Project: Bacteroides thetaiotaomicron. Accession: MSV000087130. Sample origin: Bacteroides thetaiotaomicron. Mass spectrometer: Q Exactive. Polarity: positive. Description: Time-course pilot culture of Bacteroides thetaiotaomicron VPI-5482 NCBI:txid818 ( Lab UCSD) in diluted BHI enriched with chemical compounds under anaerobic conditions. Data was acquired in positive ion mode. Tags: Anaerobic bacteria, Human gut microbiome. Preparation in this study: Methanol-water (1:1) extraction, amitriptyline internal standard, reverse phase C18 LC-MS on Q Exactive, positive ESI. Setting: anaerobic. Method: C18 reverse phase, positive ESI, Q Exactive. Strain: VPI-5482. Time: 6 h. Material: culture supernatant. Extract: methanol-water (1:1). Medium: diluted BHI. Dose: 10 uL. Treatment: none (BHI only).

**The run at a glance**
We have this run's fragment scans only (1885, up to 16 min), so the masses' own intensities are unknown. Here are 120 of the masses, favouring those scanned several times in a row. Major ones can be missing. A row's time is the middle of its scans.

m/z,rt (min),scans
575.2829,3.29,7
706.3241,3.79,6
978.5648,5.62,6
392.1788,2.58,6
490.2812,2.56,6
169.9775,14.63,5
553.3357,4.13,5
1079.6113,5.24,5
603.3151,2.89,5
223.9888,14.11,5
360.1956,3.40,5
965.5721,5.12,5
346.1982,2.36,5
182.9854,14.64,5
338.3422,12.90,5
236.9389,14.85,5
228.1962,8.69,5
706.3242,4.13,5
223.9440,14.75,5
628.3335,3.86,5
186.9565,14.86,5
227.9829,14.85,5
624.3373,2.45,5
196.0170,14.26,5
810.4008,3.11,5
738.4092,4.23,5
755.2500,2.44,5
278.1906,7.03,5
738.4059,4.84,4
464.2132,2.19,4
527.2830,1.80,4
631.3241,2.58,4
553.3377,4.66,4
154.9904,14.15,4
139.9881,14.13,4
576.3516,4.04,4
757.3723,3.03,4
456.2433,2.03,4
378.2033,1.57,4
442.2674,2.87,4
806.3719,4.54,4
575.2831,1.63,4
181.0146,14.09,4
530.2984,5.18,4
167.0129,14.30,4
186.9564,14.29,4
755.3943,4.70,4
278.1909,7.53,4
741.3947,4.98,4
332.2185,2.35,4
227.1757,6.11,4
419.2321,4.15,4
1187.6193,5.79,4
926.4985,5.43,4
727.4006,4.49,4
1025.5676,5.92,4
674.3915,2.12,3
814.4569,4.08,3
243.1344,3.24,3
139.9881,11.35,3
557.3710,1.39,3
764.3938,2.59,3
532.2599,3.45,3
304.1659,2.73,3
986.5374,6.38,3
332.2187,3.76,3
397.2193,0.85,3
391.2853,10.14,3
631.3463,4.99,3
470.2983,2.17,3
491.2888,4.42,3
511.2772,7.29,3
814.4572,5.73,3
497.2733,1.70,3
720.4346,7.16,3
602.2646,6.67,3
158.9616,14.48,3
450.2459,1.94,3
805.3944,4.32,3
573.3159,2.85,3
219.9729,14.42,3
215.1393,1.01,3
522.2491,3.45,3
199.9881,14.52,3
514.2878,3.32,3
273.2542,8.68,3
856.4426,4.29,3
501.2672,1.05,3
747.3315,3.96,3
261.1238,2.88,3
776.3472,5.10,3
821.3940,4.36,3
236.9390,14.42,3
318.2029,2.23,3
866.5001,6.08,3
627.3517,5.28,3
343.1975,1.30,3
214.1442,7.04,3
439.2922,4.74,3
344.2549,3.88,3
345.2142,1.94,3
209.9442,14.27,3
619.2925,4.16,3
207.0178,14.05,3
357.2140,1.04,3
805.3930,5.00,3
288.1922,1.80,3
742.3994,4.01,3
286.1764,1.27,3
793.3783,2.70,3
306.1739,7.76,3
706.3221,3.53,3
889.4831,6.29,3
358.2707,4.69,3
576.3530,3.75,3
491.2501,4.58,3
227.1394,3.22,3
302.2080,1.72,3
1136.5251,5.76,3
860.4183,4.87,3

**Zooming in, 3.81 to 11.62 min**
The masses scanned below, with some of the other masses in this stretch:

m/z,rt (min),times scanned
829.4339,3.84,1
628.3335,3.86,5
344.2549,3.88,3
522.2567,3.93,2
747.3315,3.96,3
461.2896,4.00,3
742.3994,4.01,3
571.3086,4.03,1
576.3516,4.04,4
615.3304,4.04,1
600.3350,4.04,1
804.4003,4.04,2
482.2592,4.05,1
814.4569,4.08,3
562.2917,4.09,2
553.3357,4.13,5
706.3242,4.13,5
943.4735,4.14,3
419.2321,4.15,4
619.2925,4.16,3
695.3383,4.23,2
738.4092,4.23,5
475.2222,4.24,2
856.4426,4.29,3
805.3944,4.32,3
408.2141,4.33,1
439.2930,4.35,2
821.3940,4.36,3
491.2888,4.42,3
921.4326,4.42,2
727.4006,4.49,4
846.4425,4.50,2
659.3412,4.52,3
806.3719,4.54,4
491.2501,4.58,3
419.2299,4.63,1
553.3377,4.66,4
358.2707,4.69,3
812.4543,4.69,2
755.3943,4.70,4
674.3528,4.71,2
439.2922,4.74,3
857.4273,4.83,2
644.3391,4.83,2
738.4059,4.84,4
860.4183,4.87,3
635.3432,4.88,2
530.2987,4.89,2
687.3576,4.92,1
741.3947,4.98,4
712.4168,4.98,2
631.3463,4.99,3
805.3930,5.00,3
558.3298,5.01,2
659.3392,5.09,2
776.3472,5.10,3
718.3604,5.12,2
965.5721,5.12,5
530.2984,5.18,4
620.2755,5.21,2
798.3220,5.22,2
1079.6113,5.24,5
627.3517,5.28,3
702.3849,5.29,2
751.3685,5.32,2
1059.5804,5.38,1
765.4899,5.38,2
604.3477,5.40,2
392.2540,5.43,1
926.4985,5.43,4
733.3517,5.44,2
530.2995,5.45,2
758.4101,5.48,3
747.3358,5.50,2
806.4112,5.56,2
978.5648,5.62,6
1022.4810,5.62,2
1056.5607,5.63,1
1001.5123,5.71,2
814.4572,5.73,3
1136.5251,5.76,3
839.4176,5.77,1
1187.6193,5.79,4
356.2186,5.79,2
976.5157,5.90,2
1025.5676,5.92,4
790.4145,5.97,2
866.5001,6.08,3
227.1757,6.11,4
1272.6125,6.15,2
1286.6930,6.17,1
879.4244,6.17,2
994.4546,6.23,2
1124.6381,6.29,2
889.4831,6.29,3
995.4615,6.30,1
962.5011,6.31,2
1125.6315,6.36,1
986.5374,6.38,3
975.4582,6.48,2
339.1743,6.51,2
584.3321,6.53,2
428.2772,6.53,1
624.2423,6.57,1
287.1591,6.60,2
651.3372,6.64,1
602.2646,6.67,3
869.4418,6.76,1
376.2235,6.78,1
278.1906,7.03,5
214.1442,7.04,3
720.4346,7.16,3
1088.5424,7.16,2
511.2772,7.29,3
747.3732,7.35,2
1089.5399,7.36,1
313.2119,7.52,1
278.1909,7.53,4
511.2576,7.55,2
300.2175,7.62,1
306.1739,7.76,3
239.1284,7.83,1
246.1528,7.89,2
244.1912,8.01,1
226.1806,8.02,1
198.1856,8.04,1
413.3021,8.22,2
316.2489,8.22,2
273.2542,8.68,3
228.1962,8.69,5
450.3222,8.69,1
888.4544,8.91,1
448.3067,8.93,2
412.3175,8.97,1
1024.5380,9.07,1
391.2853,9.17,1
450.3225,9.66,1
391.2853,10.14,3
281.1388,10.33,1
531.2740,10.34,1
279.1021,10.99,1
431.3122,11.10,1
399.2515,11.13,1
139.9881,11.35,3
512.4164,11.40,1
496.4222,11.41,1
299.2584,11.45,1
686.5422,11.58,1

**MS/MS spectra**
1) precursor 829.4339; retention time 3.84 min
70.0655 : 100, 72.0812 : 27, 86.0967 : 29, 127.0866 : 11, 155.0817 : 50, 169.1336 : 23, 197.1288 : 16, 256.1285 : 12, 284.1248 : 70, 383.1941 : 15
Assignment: C36H61N8O14+; most likely C36H60N8O14 as [M+H]+. No structure assigned. (p = 0.78).
Peak assignments: 197.1288: C10H17N2O2+; 169.1336: C9H17N2O+; 155.0817: C7H11N2O2+; 127.0866: C6H11N2O+; 86.0967: C5H12N+; 72.0812: C4H10N+; 70.0655: C4H8N+

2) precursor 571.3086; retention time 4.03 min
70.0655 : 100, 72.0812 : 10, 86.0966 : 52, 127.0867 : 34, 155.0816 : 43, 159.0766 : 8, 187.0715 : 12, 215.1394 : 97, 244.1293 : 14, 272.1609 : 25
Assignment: Low-mass fragments fit 159.0766 C6H11N2O3+, 155.0816 C7H11N2O2+, 127.0867 C6H11N2O+, 86.0966 C5H12N+, 72.0812 C4H10N+, 70.0655 C4H8N+. Commonly read as 86.0966 (leucine or isoleucine immonium), 70.0655 (proline immonium), though other structures fit. Tentative formulas, best first: C25H43N6O9+ 0.22. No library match.

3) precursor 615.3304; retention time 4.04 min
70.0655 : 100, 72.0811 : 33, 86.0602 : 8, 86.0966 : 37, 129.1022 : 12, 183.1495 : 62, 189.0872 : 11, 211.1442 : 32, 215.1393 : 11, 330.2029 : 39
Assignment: Low-mass fragments fit 129.1022 C6H13N2O+, 86.0966 C5H12N+, 86.0602 C4H8NO+, 72.0811 C4H10N+, 70.0655 C4H8N+. Commonly read as 86.0966 (leucine or isoleucine immonium), 70.0655 (proline immonium), though other structures fit. No confident formula. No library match.

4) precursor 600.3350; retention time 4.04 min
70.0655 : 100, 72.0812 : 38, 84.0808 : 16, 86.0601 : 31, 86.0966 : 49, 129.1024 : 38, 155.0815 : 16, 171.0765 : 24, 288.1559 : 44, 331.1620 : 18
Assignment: Low-mass fragments fit 171.0765 C7H11N2O3+, 155.0815 C7H11N2O2+, 129.1024 C6H13N2O+, 86.0966 C5H12N+, 86.0601 C4H8NO+, 84.0808 C5H10N+, 72.0812 C4H10N+, 70.0655 C4H8N+. Commonly read as 86.0966 (leucine or isoleucine immonium), 84.0808 (lysine or pipecolate immonium), 70.0655 (proline immonium), though other structures fit. No confident formula. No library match.

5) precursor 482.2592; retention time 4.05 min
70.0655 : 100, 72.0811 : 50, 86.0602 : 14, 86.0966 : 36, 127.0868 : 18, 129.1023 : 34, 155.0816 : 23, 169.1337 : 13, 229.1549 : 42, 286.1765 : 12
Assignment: Low-mass fragments fit 169.1337 C9H17N2O+, 155.0816 C7H11N2O2+, 129.1023 C6H13N2O+, 127.0868 C6H11N2O+, 86.0966 C5H12N+, 86.0602 C4H8NO+, 72.0811 C4H10N+, 70.0655 C4H8N+. Commonly read as 86.0966 (leucine or isoleucine immonium), 70.0655 (proline immonium), though other structures fit. Tentative formulas, best first: C20H37N5NaO7+ 0.11. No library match.

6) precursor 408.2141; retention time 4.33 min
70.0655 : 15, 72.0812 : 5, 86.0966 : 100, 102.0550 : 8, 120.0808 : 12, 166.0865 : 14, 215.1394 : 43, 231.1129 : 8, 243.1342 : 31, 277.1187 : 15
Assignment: Tentatively Ile-Glu-Phe, CCC(C)C(N)C(=O)NC(CCC(=O)O)C(=O)NC(Cc1ccccc1)C(=O)O or a related isomer (C20H29N3O6, [M+H]+). (p = 0.53).
Peak assignments: 277.1187: C14H17N2O4+ (C6H13NO2 lost); 243.1342: C11H19N2O4+ (C9H11NO2 lost); 231.1129: C13H15N2O2+ (C7H15NO4 lost); 215.1394: C10H19N2O3+ (C10H11NO3 lost); 166.0865: C9H12NO2+; 120.0808: C8H10N+; 102.0550: C4H8NO2+; 86.0966: C5H12N+; 72.0812: C4H10N+; 70.0655: C4H8N+
Candidates for C20H29N3O6 [M+H]+, with the chance of each: 0.34 Ile-Glu-Phe, CCC(C)C(N)C(=O)NC(CCC(=O)O)C(=O)NC(Cc1ccccc1)C(=O)O; 0.09 Leu-Glu-Phe, CC(C)CC(N)C(=O)NC(CCC(=O)O)C(=O)NC(Cc1ccccc1)C(=O)O; 0.04 Glu-Ile-Phe, CCC(C)C(NC(=O)C(N)CCC(=O)O)C(=O)NC(Cc1ccccc1)C(=O)O; 0.53 not listed

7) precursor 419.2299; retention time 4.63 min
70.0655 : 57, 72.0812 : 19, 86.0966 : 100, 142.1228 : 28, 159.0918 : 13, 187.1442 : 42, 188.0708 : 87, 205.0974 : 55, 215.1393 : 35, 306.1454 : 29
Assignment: Tentatively CCC(C)C(N)C(=O)NC(C(=O)NC(Cc1c[nH]c2ccccc12)C(=O)O)C(C)O or a related isomer (C21H30N4O5, [M+H]+). (p = 0.52). Class: Polypeptides.
Peak assignments: 306.1454: C15H20N3O4+ (C6H11NO lost); 215.1393: C10H19N2O3+; 205.0974: C11H13N2O2+; 188.0708: C11H10NO2+; 187.1442: C9H19N2O2+; 159.0918: C10H11N2+; 142.1228: C8H16NO+; 86.0966: C5H12N+; 72.0812: C4H10N+; 70.0655: C4H8N+
Candidates for C21H30N4O5 [M+H]+, with the chance of each: 0.34 CCC(C)C(N)C(=O)NC(C(=O)NC(Cc1c[nH]c2ccccc12)C(=O)O)C(C)O; 0.03 CCC(C)C(NC(=O)C(N)C(C)O)C(=O)NC(Cc1c[nH]c2ccccc12)C(=O)O; 0.63 not listed

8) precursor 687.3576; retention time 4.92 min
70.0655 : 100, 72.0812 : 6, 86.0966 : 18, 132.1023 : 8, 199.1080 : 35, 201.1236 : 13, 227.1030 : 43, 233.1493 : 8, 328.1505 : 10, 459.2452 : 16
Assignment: C30H51N6O12+; most likely C30H50N6O12 as [M+H]+. No structure assigned. (p = 0.75).
Peak assignments: 328.1505: C14H22N3O6+; 233.1493: C10H21N2O4+; 227.1030: C10H15N2O4+; 201.1236: C9H17N2O3+; 199.1080: C9H15N2O3+; 132.1023: C6H14NO2+; 86.0966: C5H12N+; 72.0812: C4H10N+; 70.0655: C4H8N+
Candidates for C30H50N6O12 [M+H]+, with the chance of each: 0.05 CC(C)CC(N)C(=O)NC(CC(=O)O)C(=O)N1CCCC1C(=O)NC(CCC(=O)O)C(=O)NC(CC(C)C)C(=O)NC(C(=O)O)C(C)O (in silico); 0.05 CCCC(NC(=O)C1CCCN1C(=O)CCC(N)C(=O)O)C(=O)NC(C(=O)NC(C(=O)NC(CCC(=O)O)C(=O)O)C(C)CC)C(C)O (in silico); 0.03 CCC(C)C(NC(=O)C1CCCN1C(=O)CCC(N)C(=O)O)C(=O)NC(CC(=O)O)C(=O)NC(C(=O)NC(CC(C)C)C(=O)O)C(C)O (in silico); 0.87 not listed

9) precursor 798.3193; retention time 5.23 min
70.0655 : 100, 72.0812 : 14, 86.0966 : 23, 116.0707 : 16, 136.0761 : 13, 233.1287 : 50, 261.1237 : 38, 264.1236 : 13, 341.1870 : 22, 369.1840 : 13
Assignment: Low-mass fragments fit 136.0761 C8H10NO+, 116.0707 C5H10NO2+, 86.0966 C5H12N+, 72.0812 C4H10N+, 70.0655 C4H8N+. Commonly read as 86.0966 (leucine or isoleucine immonium), 70.0655 (proline immonium), though other structures fit. No confident formula. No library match.

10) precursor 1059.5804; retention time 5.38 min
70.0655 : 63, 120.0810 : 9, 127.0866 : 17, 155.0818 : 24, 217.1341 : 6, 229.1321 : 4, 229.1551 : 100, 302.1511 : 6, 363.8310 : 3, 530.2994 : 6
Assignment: Low-mass fragments fit 155.0818 C7H11N2O2+, 127.0866 C6H11N2O+, 120.0810 C8H10N+, 70.0655 C4H8N+. Commonly read as 70.0655 (proline immonium), though other structures fit. No confident formula. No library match.

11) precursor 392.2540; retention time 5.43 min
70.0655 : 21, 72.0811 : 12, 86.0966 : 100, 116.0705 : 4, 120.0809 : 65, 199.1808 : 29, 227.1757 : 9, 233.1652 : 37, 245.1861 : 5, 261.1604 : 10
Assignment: C21H34N3O4+; most likely C21H33N3O4 as [M+H]+. No structure assigned. (p = 1.00).
Peak assignments: 261.1604: C15H21N2O2+ (C6H13NO2 lost); 245.1861: C12H25N2O3+ (C9H9NO lost); 233.1652: C14H21N2O+ (C7H13NO3 lost); 227.1757: C12H23N2O2+ (C9H11NO2 lost); 199.1808: C11H23N2O+ (C10H11NO3 lost); 120.0809: C8H10N+; 116.0705: C5H10NO2+; 86.0966: C5H12N+; 72.0811: C4H10N+; 70.0655: C4H8N+
Candidates for C21H33N3O4 [M+H]+, with the chance of each: 0.09 Ile-Phe-Ile, CCC(C)C(N)C(=O)NC(Cc1ccccc1)C(=O)NC(C(=O)O)C(C)CC; 0.07 Leu-Phe-Ile, CCC(C)C(NC(=O)C(Cc1ccccc1)NC(=O)C(N)CC(C)C)C(=O)O; 0.05 Leu-Phe-Leu, CC(C)CC(N)C(=O)NC(Cc1ccccc1)C(=O)NC(CC(C)C)C(=O)O; 0.03 Ile-Phe-Leu, CCC(C)C(N)C(=O)NC(Cc1ccccc1)C(=O)NC(CC(C)C)C(=O)O; 0.76 not listed

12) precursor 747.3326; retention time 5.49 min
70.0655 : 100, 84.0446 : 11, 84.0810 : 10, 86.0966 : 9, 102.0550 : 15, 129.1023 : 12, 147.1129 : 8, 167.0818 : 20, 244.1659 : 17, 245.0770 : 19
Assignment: Low-mass fragments fit 167.0818 C8H11N2O2+, 147.1129 C6H15N2O2+, 129.1023 C6H13N2O+, 102.0550 C4H8NO2+, 86.0966 C5H12N+, 84.0810 C5H10N+, 84.0446 C4H6NO+, 70.0655 C4H8N+. Commonly read as 70.0655 (proline immonium), though other structures fit. No confident formula. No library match.

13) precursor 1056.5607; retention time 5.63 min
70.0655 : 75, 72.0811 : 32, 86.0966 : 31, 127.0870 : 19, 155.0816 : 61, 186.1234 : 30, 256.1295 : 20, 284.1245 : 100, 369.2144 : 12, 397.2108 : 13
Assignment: Best ion formula, uncertain: C46H78N11O17+. (p = 0.60).
Peak assignments: 397.2108: C19H25N8O2+; 284.1245: C12H18N3O5+; 256.1295: C11H18N3O4+; 186.1234: C8H16N3O2+; 155.0816: C7H11N2O2+; 127.0870: C6H11N2O+; 86.0966: C5H12N+; 72.0811: C4H10N+; 70.0655: C4H8N+

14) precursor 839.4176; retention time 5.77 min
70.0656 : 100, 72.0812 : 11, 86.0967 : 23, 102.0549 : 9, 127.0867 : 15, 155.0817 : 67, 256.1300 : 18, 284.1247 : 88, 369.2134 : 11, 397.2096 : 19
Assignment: Low-mass fragments fit 155.0817 C7H11N2O2+, 127.0867 C6H11N2O+, 102.0549 C4H8NO2+, 86.0967 C5H12N+, 72.0812 C4H10N+, 70.0656 C4H8N+. Commonly read as 86.0967 (leucine or isoleucine immonium), 70.0656 (proline immonium), though other structures fit. No confident formula. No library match.

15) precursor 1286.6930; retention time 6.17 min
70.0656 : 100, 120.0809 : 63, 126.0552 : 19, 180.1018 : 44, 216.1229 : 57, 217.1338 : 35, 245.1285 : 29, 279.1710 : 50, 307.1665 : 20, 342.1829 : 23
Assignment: Low-mass fragments fit 126.0552 C6H8NO2+, 120.0809 C8H10N+, 70.0656 C4H8N+. Commonly read as 120.0809 (phenylalanine immonium), 70.0656 (proline immonium), though other structures fit. No confident formula. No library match.

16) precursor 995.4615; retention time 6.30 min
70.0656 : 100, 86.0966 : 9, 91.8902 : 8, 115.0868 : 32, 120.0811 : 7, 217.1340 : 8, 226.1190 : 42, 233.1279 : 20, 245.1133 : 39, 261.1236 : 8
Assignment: Low-mass fragments fit 120.0811 C8H10N+, 115.0868 C5H11N2O+, 86.0966 C5H12N+, 70.0656 C4H8N+. Commonly read as 70.0656 (proline immonium), though other structures fit. No confident formula. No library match.

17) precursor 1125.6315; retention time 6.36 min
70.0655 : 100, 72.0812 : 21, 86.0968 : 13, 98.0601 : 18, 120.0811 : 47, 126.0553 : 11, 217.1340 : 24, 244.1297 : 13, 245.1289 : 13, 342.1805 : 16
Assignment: Low-mass fragments fit 126.0553 C6H8NO2+, 120.0811 C8H10N+, 98.0601 C5H8NO+, 86.0968 C5H12N+, 72.0812 C4H10N+, 70.0655 C4H8N+. Commonly read as 120.0811 (phenylalanine immonium), 70.0655 (proline immonium), though other structures fit. No confident formula. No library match.

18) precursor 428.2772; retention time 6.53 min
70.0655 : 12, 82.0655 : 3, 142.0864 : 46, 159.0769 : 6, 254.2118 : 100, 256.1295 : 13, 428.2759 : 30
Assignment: Low-mass fragments fit 159.0769 C6H11N2O3+, 142.0864 C7H12NO2+, 70.0655 C4H8N+. Tentative formulas, best first: C21H38N3O6+ 0.13. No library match.

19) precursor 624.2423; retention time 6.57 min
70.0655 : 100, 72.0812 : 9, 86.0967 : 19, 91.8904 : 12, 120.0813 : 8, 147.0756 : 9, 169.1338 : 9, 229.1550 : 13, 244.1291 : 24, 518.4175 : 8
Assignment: Low-mass fragments fit 169.1338 C9H17N2O+, 120.0813 C8H10N+, 86.0967 C5H12N+, 72.0812 C4H10N+, 70.0655 C4H8N+. Commonly read as 86.0967 (leucine or isoleucine immonium), 70.0655 (proline immonium), though other structures fit. No confident formula. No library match.

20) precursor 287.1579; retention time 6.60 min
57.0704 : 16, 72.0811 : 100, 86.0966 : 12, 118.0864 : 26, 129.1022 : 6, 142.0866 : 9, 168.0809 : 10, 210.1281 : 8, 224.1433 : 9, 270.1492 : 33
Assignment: Low-mass fragments fit 129.1022 C6H13N2O+, 118.0864 C5H12NO2+, 86.0966 C5H12N+, 72.0811 C4H10N+, 57.0704 C4H9+. No confident formula. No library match.

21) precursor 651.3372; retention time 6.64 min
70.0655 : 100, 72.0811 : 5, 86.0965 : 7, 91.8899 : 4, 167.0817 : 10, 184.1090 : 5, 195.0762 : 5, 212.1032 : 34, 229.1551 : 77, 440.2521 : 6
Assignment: Low-mass fragments fit 167.0817 C8H11N2O2+, 86.0965 C5H12N+, 72.0811 C4H10N+, 70.0655 C4H8N+. Commonly read as 70.0655 (proline immonium), though other structures fit. No confident formula. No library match.

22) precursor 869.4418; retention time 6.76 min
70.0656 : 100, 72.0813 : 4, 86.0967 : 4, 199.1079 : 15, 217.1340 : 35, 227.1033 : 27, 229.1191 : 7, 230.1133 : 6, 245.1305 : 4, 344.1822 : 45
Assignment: C42H61N8O12+; most likely C42H60N8O12 as [M+H]+. No structure assigned. (p = 0.74).
Peak assignments: 230.1133: C9H16N3O4+; 217.1340: C13H17N2O+; 199.1079: C9H15N2O3+; 70.0656: C4H8N+

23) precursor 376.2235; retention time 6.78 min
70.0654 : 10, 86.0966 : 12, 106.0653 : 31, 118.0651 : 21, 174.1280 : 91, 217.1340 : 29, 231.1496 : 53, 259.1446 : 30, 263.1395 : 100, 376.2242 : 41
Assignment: Best ion formula, uncertain: C20H30N3O4+. (p = 0.88). Class: Carboxylic acids and derivatives.
Peak assignments: 376.2242: C20H30N3O4+ precursor; 263.1395: C14H19N2O3+ (C6H11NO lost); 259.1446: C15H19N2O2+ (C5H11NO2 lost); 231.1496: C14H19N2O+ (C6H11NO3 lost); 217.1340: C13H17N2O+ (C7H13NO3 lost); 174.1280: C12H16N+; 118.0651: C8H8N+; 106.0653: C7H8N+; 86.0966: C5H12N+; 70.0654: C4H8N+

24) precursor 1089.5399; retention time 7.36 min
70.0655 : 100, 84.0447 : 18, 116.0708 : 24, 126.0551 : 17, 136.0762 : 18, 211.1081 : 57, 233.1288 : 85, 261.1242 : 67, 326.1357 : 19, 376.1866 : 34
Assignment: Low-mass fragments fit 136.0762 C8H10NO+, 126.0551 C6H8NO2+, 116.0708 C5H10NO2+, 84.0447 C4H6NO+, 70.0655 C4H8N+. Commonly read as 136.0762 (tyrosine immonium), 84.0447 (glutamate or glutamine fragment), 70.0655 (proline immonium), though other structures fit. No confident formula. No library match.

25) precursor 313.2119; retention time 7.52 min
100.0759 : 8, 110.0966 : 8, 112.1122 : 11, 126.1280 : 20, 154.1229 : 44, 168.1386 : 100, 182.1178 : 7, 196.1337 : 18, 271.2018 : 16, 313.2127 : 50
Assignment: Best ion formula, uncertain: C16H29N2O4+. (p = 0.66).
Peak assignments: 313.2127: C16H29N2O4+ precursor; 271.2018: C14H27N2O3+ (C2H2O lost); 196.1337: C11H18NO2+ (C5H11NO2 lost); 182.1178: C10H16NO2+ (C6H13NO2 lost); 168.1386: C10H18NO+ (C6H11NO3 lost); 154.1229: C9H16NO+ (C7H13NO3 lost); 126.1280: C8H16N+ (C8H13NO4 lost); 112.1122: C7H14N+; 110.0966: C7H12N+; 100.0759: C5H10NO+

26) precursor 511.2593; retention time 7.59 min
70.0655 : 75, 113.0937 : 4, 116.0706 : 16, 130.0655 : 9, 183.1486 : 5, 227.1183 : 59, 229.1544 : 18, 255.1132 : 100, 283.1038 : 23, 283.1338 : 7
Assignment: Low-mass fragments fit 130.0655 C9H8N+, 116.0706 C5H10NO2+, 70.0655 C4H8N+. Commonly read as 70.0655 (proline immonium), though other structures fit. Tentative formulas, best first: C24H39N4O6S+ 0.22. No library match.

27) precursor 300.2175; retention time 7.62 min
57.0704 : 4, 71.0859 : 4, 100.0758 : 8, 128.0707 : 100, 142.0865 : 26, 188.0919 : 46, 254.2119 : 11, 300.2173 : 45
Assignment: C16H30NO4+; most likely C16H29NO4 as [M+H]+. No structure assigned. (p = 0.99).
Peak assignments: 300.2173: C16H30NO4+ precursor; 254.2119: C15H28NO2+ (CH2O2 lost); 188.0919: C8H14NO4+ (C8H16 lost); 142.0865: C7H12NO2+ (C9H18O2 lost); 128.0707: C6H10NO2+ (C10H20O2 lost); 100.0758: C5H10NO+
Candidates for C16H29NO4 [M+H]+, with the chance of each: 0.22 4-(2-ethylhexoxy)-4-oxo-2-pyrrolidin-1-ylbutanoic acid, CCCCC(CC)COC(=O)CC(C(=O)O)N1CCCC1; 0.08 CCCCC(CC)COC(=O)CCN1CCCC1C(=O)O (in silico); 0.70 not listed

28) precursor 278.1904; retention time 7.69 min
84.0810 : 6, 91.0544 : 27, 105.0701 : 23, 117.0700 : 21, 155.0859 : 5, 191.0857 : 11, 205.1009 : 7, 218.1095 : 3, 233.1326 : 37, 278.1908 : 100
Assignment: Neutral formula C20H23N ([M+H]+); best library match Amitriptyline, SMILES CN(C)CCC=C1c2ccccc2CCc2ccccc21.
Peak assignments: 278.1908: C20H24N+ precursor; 233.1326: C18H17+ (C2H7N lost); 205.1009: C16H13+ (C4H11N lost); 191.0857: C15H11+ (C5H13N lost); 155.0859: C12H11+ (C8H13N lost); 117.0700: C9H9+ (C11H15N lost); 105.0701: C8H9+ (C12H15N lost); 91.0544: C7H7+ benzyl/tropylium; 84.0810: C5H10N+ (C15H14 lost)

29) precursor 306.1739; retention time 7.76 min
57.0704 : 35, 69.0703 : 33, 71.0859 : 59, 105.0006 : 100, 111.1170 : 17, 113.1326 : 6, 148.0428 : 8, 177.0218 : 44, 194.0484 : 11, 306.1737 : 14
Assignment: C14H28NO4S+; most likely C14H27NO4S as [M+H]+. No structure assigned. (p = 1.00).
Peak assignments: 306.1737: C14H28NO4S+ precursor; 194.0484: C6H12NO4S+ (C8H16 lost); 177.0218: C6H9O4S+ (C8H19N lost); 148.0428: C5H10NO2S+ (C9H18O2 lost); 113.1326: C8H17+ (C6H11NO4S lost); 111.1170: C8H15+ (C6H13NO4S lost); 105.0006: C3H5O2S+; 71.0859: C5H11+; 69.0703: C5H9+; 57.0704: C4H9+
Candidates for C14H27NO4S [M+H]+, with the chance of each: 0.18 CCCCC(CC)COC(=O)CCSCC(N)C(=O)O (in silico); 0.03 CC(C)CCCCCOC(=O)CCSCC(N)C(=O)O (in silico); 0.03 CCCCCCCCOC(=O)CCSCC(N)C(=O)O (in silico); 0.76 not listed

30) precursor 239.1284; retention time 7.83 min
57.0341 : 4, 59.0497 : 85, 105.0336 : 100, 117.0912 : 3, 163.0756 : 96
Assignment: C13H19O4+; most likely C13H18O4 as [M+H]+. No structure assigned. (p = 0.99).
Peak assignments: 163.0756: C10H11O2+ (C3H8O2 lost); 105.0336: C7H5O+ (C6H14O3 lost); 59.0497: C3H7O+ (C10H12O3 lost); 57.0341: C3H5O+ (C10H14O3 lost)
Candidates for C13H18O4 [M+H]+, with the chance of each: 0.14 2-[2-(2-methoxyethoxy)ethoxy]-1-phenylethanone, COCCOCCOCC(=O)c1ccccc1; 0.09 1-(2-hydroxypropoxy)propan-2-yl benzoate, CC(O)COCC(C)OC(=O)c1ccccc1; 0.77 not listed

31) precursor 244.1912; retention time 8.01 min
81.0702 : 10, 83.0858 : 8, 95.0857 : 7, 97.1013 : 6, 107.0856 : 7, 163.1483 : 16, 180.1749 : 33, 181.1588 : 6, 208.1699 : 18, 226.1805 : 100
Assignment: C13H26NO3+; most likely C13H25NO3 as [M+H]+. No structure assigned. (p = 0.99).
Peak assignments: 226.1805: C13H24NO2+ (H2O lost); 208.1699: C13H22NO+ (2 H2O lost); 181.1588: C12H21O+ (CH5NO2 lost); 180.1749: C12H22N+ (CH2O2 + H2O lost); 163.1483: C12H19+; 107.0856: C8H11+; 97.1013: C7H13+ (C6H13NO3 lost); 95.0857: C7H11+ (C6H15NO3 lost); 83.0858: C6H11+ (C7H15NO3 lost); 81.0702: C6H9+ (C7H17NO3 lost)
Candidates for C13H25NO3 [M+H]+, with the chance of each: 0.21 13-amino-13-oxotridecanoic acid, NC(=O)CCCCCCCCCCCC(=O)O (in silico); 0.79 not listed

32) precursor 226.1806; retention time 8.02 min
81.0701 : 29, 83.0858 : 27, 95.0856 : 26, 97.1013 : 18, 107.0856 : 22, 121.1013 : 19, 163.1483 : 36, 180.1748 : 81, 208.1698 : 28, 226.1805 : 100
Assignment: Comes out with scan 31, and the two masses fit one molecule, C13H25NO3, as [M+H]+ there and [M+H-H2O]+ here. That would make the ion C13H24NO2+.
Peak assignments: 226.1805: C13H24NO2+ precursor; 180.1748: C12H22N+ (CH2O2 lost); 163.1483: C12H19+ (CH5NO2 lost); 121.1013: C9H13+ (C4H11NO2 lost); 107.0856: C8H11+ (C5H13NO2 lost); 97.1013: C7H13+ (C6H11NO2 lost); 95.0856: C7H11+ (C6H13NO2 lost); 83.0858: C6H11+ (C7H13NO2 lost); 81.0701: C6H9+ (C7H15NO2 lost)

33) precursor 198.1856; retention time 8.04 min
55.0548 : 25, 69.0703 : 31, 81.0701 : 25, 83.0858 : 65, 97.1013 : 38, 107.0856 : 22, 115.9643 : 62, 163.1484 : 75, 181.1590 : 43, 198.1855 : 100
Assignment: Ion formula C12H24NO+; adduct and structure open. (p = 1.00).
Peak assignments: 198.1855: C12H24NO+ precursor; 181.1590: C12H21O+ (NH3 lost); 163.1484: C12H19+ (H2O + NH3 lost); 107.0856: C8H11+; 97.1013: C7H13+ (C5H11NO lost); 83.0858: C6H11+ (C6H13NO lost); 81.0701: C6H9+ (C6H15NO lost); 69.0703: C5H9+ (C7H15NO lost); 55.0548: C4H7+ (C8H17NO lost)

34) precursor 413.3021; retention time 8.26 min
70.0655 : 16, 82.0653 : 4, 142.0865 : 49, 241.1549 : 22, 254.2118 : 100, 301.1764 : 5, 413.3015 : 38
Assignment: Tentative formulas, best first: C22H41N2O5+ 0.90. Top candidate: [M+H]+ of C22H40N2O5. If C22H41N2O5+: fragment formulas: 301.1764 C14H25N2O5+, 254.2118 C15H28NO2+, 241.1549 C12H21N2O3+, 142.0865 C7H12NO2+, 82.0653 C5H8N+, 70.0655 C4H8N+. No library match.

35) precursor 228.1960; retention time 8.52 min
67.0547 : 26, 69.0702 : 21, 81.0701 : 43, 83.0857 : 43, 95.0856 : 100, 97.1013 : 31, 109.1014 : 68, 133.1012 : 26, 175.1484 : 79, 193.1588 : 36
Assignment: Ion formula C13H26NO2+; adduct and structure open. (p = 1.00).
Peak assignments: 193.1588: C13H21O+ (H2O + NH3 lost); 175.1484: C13H19+ (2 H2O + NH3 lost); 133.1012: C10H13+; 109.1014: C8H13+ (C5H13NO2 lost); 97.1013: C7H13+ (C6H13NO2 lost); 95.0856: C7H11+ (C6H15NO2 lost); 83.0857: C6H11+ (C7H15NO2 lost); 81.0701: C6H9+ (C7H17NO2 lost); 69.0702: C5H9+ (C8H17NO2 lost); 67.0547: C5H7+ (C8H19NO2 lost)

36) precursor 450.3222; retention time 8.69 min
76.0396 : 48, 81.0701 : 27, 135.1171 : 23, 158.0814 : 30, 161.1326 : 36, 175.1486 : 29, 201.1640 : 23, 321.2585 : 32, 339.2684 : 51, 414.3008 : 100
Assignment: [M+H]+ of Glycoursodeoxycholic acid (C26H43NO5); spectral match. C12C(O)CC3CC(O)CCC3(C)C1CCC1(C)C(C(C)CCC(=O)NCC(=O)O)CCC21.
Peak assignments: 414.3008: C26H40NO3+ (2 H2O lost); 339.2684: C24H35O+; 321.2585: C24H33+; 201.1640: C15H21+; 175.1486: C13H19+; 161.1326: C12H17+; 158.0814: C7H12NO3+; 135.1171: C10H15+; 81.0701: C6H9+; 76.0396: C2H6NO2+

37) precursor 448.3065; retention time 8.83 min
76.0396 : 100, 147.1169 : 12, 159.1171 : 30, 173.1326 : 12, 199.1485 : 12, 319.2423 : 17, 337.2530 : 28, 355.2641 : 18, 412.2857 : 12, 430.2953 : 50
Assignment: C26H42NO5+; most likely C26H41NO5 as [M+H]+. No structure assigned. (p = 0.97). Class: Steroids and steroid derivatives.
Peak assignments: 430.2953: C26H40NO4+ (H2O lost); 412.2857: C26H38NO3+ (2 H2O lost); 355.2641: C24H35O2+ (C2H7NO3 lost); 337.2530: C24H33O+; 319.2423: C24H31+; 199.1485: C15H19+; 173.1326: C13H17+; 159.1171: C12H15+; 147.1169: C11H15+; 76.0396: C2H6NO2+
Candidates for C26H41NO5 [M+H]+, with the chance of each: 0.18 7-oxo-glycolithocholate, CC(CCC(=O)NCC(=O)O)C1CCC2C3C(=O)CC4CC(O)CCC4(C)C3CCC12C; 0.03 CC(CCC(=O)NCC(=O)O)C1CCC2C3CC(=O)C4CC(O)CCC4(C)C3CCC12C (in silico); 0.79 not listed

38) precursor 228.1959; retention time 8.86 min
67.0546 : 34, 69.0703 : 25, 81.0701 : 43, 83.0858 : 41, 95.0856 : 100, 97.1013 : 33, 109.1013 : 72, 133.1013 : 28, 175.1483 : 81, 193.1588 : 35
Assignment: Ion formula C13H26NO2+; adduct and structure open. (p = 1.00).
Peak assignments: 193.1588: C13H21O+ (H2O + NH3 lost); 175.1483: C13H19+ (2 H2O + NH3 lost); 133.1013: C10H13+; 109.1013: C8H13+ (C5H13NO2 lost); 97.1013: C7H13+ (C6H13NO2 lost); 95.0856: C7H11+ (C6H15NO2 lost); 83.0858: C6H11+ (C7H15NO2 lost); 81.0701: C6H9+ (C7H17NO2 lost); 69.0703: C5H9+ (C8H17NO2 lost); 67.0546: C5H7+ (C8H19NO2 lost)

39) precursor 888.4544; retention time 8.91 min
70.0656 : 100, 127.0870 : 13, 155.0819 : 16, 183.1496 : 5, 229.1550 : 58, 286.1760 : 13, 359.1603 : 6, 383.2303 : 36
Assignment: Low-mass fragments fit 155.0819 C7H11N2O2+, 127.0870 C6H11N2O+, 70.0656 C4H8N+. Commonly read as 70.0656 (proline immonium), though other structures fit. No confident formula. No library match.

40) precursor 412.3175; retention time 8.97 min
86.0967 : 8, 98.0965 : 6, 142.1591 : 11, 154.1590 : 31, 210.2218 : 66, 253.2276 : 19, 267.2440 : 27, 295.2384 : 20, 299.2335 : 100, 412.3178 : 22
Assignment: Best ion formula, uncertain: C22H42N3O4+. (p = 0.59).
Peak assignments: 412.3178: C22H42N3O4+ precursor; 299.2335: C16H31N2O3+ (C6H11NO lost); 295.2384: C17H31N2O2+ (C5H11NO2 lost); 267.2440: C16H31N2O+ (C6H11NO3 lost); 253.2276: C15H29N2O+ (C7H13NO3 lost); 210.2218: C14H28N+; 154.1590: C10H20N+; 142.1591: C9H20N+; 98.0965: C6H12N+; 86.0967: C5H12N+

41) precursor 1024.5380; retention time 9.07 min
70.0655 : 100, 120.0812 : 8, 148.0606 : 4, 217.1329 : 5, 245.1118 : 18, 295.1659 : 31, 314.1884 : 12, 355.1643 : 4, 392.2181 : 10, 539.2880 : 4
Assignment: Low-mass fragments fit 120.0812 C8H10N+, 70.0655 C4H8N+. Commonly read as 70.0655 (proline immonium), though other structures fit. No confident formula. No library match.

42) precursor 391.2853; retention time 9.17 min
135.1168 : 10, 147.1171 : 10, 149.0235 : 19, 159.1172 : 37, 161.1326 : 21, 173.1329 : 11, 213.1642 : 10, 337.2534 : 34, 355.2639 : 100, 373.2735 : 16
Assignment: Ion formula C24H39O4+; adduct and structure open. (p = 1.00).
Peak assignments: 373.2735: C24H37O3+ (H2O lost); 355.2639: C24H35O2+ (2 H2O lost); 337.2534: C24H33O+ (3 H2O lost); 213.1642: C16H21+ (C8H18O4 lost); 173.1329: C13H17+; 161.1326: C12H17+; 159.1172: C12H15+; 149.0235: C8H5O3+; 147.1171: C11H15+; 135.1168: C10H15+

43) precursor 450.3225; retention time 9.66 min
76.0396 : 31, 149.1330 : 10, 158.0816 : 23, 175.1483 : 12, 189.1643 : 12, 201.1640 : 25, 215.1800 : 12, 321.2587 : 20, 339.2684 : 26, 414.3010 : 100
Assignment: Glycoursodeoxycholic acid, C26H43NO5, [M+H]+, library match (level 2). SMILES CC(CCC(=O)NCC(=O)O)C1CCC2C3C(O)CC4CC(O)CCC4(C)C3CCC12C.
Peak assignments: 414.3010: C26H40NO3+ (2 H2O lost); 339.2684: C24H35O+; 321.2587: C24H33+; 215.1800: C16H23+; 201.1640: C15H21+; 189.1643: C14H21+; 175.1483: C13H19+; 158.0816: C7H12NO3+; 149.1330: C11H17+; 76.0396: C2H6NO2+

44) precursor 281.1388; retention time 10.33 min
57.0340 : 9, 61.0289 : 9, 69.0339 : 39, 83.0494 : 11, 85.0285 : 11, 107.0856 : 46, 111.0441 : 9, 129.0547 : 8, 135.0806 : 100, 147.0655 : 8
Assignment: Ion formula C15H21O5+; adduct and structure open. (p = 1.00).
Peak assignments: 147.0655: C6H11O4+ (C9H10O lost); 135.0806: C9H11O+ (C6H10O4 lost); 129.0547: C6H9O3+ (C9H12O2 lost); 111.0441: C6H7O2+ (C9H14O3 lost); 107.0856: C8H11+ (C7H10O5 lost); 85.0285: C4H5O2+ (C11H16O3 lost); 83.0494: C5H7O+ (C10H14O4 lost); 69.0339: C4H5O+; 61.0289: C2H5O2+; 57.0340: C3H5O+
Candidates for C15H22O6 [M+H-H2O]+, with the chance of each: 0.27 Cc1ccc(C2OC(CO)C(O)C(C(O)CO)O2)cc1C; 0.09 Cc1ccc(C2OCC(O)C(C(O)C(O)CO)O2)cc1C; 0.07 Cc1ccc(C2OCC(O)C(C(O)C(O)CO)O2)c(C)c1; 0.57 not listed

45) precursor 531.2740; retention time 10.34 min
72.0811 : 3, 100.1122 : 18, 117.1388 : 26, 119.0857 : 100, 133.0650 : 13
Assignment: Tentative formulas, best first: C25H43N2O8S+ 0.65. If C25H43N2O8S+: fragments: 133.0650 C9H9O+, 119.0857 C9H11+, 117.1388 C6H17N2+, 100.1122 C6H14N+. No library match.

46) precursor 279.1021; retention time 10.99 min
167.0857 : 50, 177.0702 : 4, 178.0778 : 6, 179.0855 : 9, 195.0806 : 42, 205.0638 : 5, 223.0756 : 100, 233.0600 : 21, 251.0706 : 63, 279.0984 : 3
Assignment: Ion formula C18H15O3+; adduct and structure open. (p = 1.00).
Peak assignments: 251.0706: C16H11O3+ (C2H4 lost); 233.0600: C16H9O2+ (C2H6O lost); 223.0756: C15H11O2+ (C3H4O lost); 195.0806: C14H11O+ (C4H4O2 lost); 179.0855: C14H11+ (C4H4O3 lost); 167.0857: C13H11+ (C5H4O3 lost)

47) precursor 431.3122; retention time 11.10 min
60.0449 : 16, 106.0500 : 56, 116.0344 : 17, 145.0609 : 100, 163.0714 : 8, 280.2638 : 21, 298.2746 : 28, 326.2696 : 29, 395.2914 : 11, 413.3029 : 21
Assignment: C22H43N2O6+; most likely C22H42N2O6 as [M+H]+. No structure assigned. (p = 0.99).
Peak assignments: 413.3029: C22H41N2O5+ (H2O lost); 395.2914: C22H39N2O4+ (2 H2O lost); 326.2696: C19H36NO3+ (C3H7NO3 lost); 298.2746: C18H36NO2+ (C4H7NO4 lost); 280.2638: C18H34NO+ (C4H9NO5 lost); 163.0714: C5H11N2O4+; 145.0609: C5H9N2O3+; 116.0344: C4H6NO3+; 106.0500: C3H8NO3+; 60.0449: C2H6NO+

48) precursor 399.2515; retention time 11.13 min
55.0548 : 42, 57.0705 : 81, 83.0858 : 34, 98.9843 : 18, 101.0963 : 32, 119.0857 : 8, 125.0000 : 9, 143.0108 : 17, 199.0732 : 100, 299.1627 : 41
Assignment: C18H39O7P, seen as [M+H]+; assigned to Tri(butoxyethyl)phosphate, CCCCOCCOP(=O)(OCCOCCCC)OCCOCCCC. (p = 0.97).
Peak assignments: 299.1627: C12H28O6P+ (C6H12O lost); 199.0732: C6H16O5P+; 143.0108: C2H8O5P+; 125.0000: C2H6O4P+; 119.0857: C9H11+; 101.0963: C6H13O+; 98.9843: H4O4P+; 83.0858: C6H11+; 57.0705: C4H9+; 55.0548: C4H7+
Candidates for C18H39O7P [M+H]+, with the chance of each: 0.97 Tri(butoxyethyl)phosphate, CCCCOCCOP(=O)(OCCOCCCC)OCCOCCCC; 0.03 not listed

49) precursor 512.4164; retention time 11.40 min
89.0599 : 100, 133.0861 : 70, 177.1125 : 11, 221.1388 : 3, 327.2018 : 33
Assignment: C26H58NO8+; most likely C26H54O8 as [M+NH4]+. No structure assigned. (p = 0.96). Class: Organooxygen compounds.
Peak assignments: 327.2018: C14H31O8+ (C12H27N lost); 177.1125: C8H17O4+; 133.0861: C6H13O3+; 89.0599: C4H9O2+

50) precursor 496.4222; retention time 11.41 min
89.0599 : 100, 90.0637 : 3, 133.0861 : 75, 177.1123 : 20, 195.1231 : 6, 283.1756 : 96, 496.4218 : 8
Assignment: C26H58NO7+; most likely C26H54O7 as [M+NH4]+. No structure assigned. (p = 0.92).
Peak assignments: 496.4218: C26H58NO7+ precursor; 283.1756: C12H27O7+; 195.1231: C8H19O5+

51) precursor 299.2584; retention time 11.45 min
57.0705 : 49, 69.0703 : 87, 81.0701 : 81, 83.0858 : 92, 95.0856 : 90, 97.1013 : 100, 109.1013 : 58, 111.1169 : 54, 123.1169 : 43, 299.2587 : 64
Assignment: Ion formula C18H35O3+; adduct and structure open. (p = 1.00).
Peak assignments: 299.2587: C18H35O3+ precursor; 123.1169: C9H15+ (C9H20O3 lost); 111.1169: C8H15+ (C10H20O3 lost); 109.1013: C8H13+ (C10H22O3 lost); 97.1013: C7H13+; 95.0856: C7H11+; 83.0858: C6H11+; 81.0701: C6H9+; 69.0703: C5H9+; 57.0705: C4H9+

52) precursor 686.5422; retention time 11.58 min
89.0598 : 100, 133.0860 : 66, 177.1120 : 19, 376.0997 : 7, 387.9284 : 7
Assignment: Tentatively CCCCCCCCCCCCCCCOCCOCCOCCOCCOCCOCCOCCOCCOCCOCCO or a related isomer (C35H72O11, [M+NH4]+). (p = 0.51).
Peak assignments: 177.1120: C8H17O4+; 133.0860: C6H13O3+; 89.0598: C4H9O2+
Candidates for C35H72O11 [M+NH4]+, with the chance of each: 0.23 CCCCCCCCCCCCCCCOCCOCCOCCOCCOCCOCCOCCOCCOCCOCCO; 0.04 CCCCCCCCOCCOCCOCCOCCOCCOCCOCCOCCOCCOCCOCCCCCCC; 0.73 not listed

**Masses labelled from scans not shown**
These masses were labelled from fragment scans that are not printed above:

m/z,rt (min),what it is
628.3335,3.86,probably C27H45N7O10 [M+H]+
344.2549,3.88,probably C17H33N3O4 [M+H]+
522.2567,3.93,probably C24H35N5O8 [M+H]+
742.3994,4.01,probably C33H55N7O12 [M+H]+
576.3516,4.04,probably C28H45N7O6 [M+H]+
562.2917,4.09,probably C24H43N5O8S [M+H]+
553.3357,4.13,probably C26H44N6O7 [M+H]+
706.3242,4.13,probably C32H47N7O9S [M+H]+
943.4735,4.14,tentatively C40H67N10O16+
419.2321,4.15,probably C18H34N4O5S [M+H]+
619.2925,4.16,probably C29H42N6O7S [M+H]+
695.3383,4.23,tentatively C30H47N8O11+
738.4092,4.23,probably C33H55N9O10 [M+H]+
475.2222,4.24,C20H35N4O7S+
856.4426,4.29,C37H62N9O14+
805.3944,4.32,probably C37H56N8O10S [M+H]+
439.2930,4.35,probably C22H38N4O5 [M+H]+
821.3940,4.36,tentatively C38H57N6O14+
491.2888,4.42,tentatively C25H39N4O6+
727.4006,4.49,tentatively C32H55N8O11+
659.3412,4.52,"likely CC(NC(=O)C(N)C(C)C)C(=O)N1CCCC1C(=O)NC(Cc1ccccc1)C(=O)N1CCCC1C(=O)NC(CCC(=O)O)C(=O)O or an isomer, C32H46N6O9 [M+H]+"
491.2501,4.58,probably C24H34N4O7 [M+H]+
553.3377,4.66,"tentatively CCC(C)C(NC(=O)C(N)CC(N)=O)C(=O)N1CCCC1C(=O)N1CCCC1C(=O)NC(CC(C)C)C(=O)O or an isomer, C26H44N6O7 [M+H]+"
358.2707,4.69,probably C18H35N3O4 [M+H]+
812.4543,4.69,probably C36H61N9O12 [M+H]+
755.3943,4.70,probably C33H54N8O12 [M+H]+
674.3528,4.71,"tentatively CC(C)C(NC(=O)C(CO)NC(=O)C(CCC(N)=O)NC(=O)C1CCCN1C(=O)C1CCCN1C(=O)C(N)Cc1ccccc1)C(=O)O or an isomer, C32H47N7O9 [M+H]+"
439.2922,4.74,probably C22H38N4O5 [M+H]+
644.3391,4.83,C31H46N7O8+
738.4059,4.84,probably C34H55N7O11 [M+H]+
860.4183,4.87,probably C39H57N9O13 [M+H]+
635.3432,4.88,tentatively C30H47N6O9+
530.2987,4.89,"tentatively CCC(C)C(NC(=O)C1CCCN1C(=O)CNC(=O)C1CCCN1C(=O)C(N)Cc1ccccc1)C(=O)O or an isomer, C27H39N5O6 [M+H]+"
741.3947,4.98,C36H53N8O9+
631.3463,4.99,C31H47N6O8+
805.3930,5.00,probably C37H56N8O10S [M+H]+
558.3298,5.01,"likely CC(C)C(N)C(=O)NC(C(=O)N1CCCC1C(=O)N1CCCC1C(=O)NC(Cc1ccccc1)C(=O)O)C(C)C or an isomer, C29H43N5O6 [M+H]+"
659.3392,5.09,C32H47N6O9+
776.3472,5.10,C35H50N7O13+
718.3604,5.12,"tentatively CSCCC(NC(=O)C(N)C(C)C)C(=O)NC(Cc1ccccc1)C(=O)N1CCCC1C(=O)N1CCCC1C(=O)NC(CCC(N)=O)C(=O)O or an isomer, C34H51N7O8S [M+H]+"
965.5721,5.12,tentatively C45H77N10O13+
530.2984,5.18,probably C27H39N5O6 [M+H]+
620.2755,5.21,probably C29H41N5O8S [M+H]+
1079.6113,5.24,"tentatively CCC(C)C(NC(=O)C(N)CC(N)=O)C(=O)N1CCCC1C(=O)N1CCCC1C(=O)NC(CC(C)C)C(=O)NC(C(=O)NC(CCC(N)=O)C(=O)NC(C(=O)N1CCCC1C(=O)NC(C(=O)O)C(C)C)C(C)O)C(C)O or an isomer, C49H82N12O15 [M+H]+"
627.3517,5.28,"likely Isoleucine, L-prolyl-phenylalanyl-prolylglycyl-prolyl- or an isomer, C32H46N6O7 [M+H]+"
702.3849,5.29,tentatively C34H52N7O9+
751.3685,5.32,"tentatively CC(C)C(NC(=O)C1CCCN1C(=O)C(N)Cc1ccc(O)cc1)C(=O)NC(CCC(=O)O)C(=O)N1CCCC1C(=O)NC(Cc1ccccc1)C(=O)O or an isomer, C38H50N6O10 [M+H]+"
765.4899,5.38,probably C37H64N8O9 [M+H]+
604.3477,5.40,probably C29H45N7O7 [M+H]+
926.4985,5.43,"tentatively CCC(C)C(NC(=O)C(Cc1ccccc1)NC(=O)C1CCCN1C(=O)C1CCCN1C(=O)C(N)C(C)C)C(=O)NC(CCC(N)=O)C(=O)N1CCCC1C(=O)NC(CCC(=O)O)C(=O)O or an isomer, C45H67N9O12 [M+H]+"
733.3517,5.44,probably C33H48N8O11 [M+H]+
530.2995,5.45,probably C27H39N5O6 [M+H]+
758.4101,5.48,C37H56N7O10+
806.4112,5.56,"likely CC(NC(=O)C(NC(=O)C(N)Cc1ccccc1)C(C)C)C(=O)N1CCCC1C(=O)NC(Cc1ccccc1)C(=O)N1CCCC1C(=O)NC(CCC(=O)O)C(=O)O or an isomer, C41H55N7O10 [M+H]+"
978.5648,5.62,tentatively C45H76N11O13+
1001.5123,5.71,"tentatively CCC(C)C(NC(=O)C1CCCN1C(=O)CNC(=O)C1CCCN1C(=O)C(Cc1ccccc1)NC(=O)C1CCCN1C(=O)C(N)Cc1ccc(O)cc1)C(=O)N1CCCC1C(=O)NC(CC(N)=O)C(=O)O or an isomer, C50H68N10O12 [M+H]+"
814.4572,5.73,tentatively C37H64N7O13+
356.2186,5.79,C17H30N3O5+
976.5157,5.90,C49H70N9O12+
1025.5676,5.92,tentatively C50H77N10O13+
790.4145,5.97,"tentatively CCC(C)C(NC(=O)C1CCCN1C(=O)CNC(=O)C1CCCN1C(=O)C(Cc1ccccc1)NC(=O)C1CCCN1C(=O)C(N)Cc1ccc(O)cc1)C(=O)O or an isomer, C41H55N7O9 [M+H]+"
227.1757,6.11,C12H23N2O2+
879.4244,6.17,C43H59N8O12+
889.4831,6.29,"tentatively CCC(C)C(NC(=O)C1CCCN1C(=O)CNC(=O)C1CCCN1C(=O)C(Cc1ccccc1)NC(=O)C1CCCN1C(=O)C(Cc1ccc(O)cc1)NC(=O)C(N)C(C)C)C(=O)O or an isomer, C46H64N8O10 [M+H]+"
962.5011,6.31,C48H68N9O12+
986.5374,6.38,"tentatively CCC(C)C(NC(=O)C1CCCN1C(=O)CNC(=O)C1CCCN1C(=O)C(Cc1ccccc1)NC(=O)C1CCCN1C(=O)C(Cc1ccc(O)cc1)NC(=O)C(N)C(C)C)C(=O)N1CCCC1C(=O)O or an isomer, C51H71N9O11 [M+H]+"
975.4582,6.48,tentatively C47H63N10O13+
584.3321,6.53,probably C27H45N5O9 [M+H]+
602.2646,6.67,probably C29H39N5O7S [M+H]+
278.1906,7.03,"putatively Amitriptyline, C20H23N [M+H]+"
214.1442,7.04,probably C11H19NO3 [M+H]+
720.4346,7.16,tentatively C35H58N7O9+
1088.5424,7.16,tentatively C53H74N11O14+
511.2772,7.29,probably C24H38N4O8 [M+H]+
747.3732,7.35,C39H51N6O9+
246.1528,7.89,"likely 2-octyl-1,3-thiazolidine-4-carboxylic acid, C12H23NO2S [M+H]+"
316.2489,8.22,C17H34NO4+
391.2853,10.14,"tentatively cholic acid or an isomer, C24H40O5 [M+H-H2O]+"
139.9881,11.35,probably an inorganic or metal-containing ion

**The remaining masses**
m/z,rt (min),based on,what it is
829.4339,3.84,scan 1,probably C36H60N8O14 [M+H]+
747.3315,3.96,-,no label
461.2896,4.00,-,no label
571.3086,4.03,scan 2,no label
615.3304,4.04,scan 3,no label
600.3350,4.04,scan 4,no label
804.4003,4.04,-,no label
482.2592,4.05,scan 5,no label
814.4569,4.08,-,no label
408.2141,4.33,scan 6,"tentatively Ile-Glu-Phe or an isomer, C20H29N3O6 [M+H]+"
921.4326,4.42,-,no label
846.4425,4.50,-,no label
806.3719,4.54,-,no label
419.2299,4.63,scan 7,"tentatively CCC(C)C(N)C(=O)NC(C(=O)NC(Cc1c[nH]c2ccccc12)C(=O)O)C(C)O or an isomer, C21H30N4O5 [M+H]+"
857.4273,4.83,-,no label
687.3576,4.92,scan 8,probably C30H50N6O12 [M+H]+
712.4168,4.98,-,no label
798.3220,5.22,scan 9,no label
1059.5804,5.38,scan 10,no label
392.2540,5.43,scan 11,probably C21H33N3O4 [M+H]+
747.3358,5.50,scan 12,no label
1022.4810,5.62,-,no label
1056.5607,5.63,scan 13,tentatively C46H78N11O17+
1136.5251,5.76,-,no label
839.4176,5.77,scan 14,no label
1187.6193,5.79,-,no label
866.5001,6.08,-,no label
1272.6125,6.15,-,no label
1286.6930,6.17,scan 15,no label
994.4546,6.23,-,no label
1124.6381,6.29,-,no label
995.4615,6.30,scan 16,no label
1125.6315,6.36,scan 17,no label
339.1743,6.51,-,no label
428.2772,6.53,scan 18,no label
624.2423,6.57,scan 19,no label
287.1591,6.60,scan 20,no label
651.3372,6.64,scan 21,no label
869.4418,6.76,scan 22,probably C42H60N8O12 [M+H]+
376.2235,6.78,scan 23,tentatively C20H30N3O4+
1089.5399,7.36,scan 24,no label
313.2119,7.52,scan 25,tentatively C16H29N2O4+
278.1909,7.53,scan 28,"putatively Amitriptyline, C20H23N [M+H]+"
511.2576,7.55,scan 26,no label
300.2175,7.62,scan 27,probably C16H29NO4 [M+H]+
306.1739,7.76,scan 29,probably C14H27NO4S [M+H]+
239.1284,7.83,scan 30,probably C13H18O4 [M+H]+
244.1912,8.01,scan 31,probably C13H25NO3 [M+H]+
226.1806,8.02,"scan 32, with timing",probably [M+H-H2O]+ of the molecule that gives 244.1912 (C13H25NO3)
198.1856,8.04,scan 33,C12H24NO+
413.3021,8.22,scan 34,no label
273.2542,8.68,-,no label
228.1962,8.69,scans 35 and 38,C13H26NO2+
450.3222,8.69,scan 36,"putatively Glycoursodeoxycholic acid, C26H43NO5 [M+H]+"
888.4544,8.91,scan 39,no label
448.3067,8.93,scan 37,probably C26H41NO5 [M+H]+
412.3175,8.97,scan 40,tentatively C22H42N3O4+
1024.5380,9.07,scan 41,no label
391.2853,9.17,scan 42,C24H39O4+
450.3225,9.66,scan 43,"putatively Glycoursodeoxycholic acid, C26H43NO5 [M+H]+"
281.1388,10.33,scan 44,C15H21O5+
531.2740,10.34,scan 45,no label
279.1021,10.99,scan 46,C18H15O3+
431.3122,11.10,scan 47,probably C22H42N2O6 [M+H]+
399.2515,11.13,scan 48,"Tri(butoxyethyl)phosphate, C18H39O7P [M+H]+, usually a lab contaminant"
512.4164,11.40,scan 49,"probably C26H54O8 [M+NH4]+, in a PEG-type series, so probably a contaminant"
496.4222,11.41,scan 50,"probably C26H54O7 [M+NH4]+, in a PEG-type series, so probably a contaminant"
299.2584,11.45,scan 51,C18H35O3+
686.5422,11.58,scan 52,"tentatively CCCCCCCCCCCCCCCOCCOCCOCCOCCOCCOCCOCCOCCOCCOCCO or an isomer, C35H72O11 [M+NH4]+, usually a lab contaminant"

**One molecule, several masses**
- At 8.01 min, 2 masses probably come from one molecule, C13H25NO3: 244.1912 [M+H]+ and 226.1806 [M+H-H2O]+.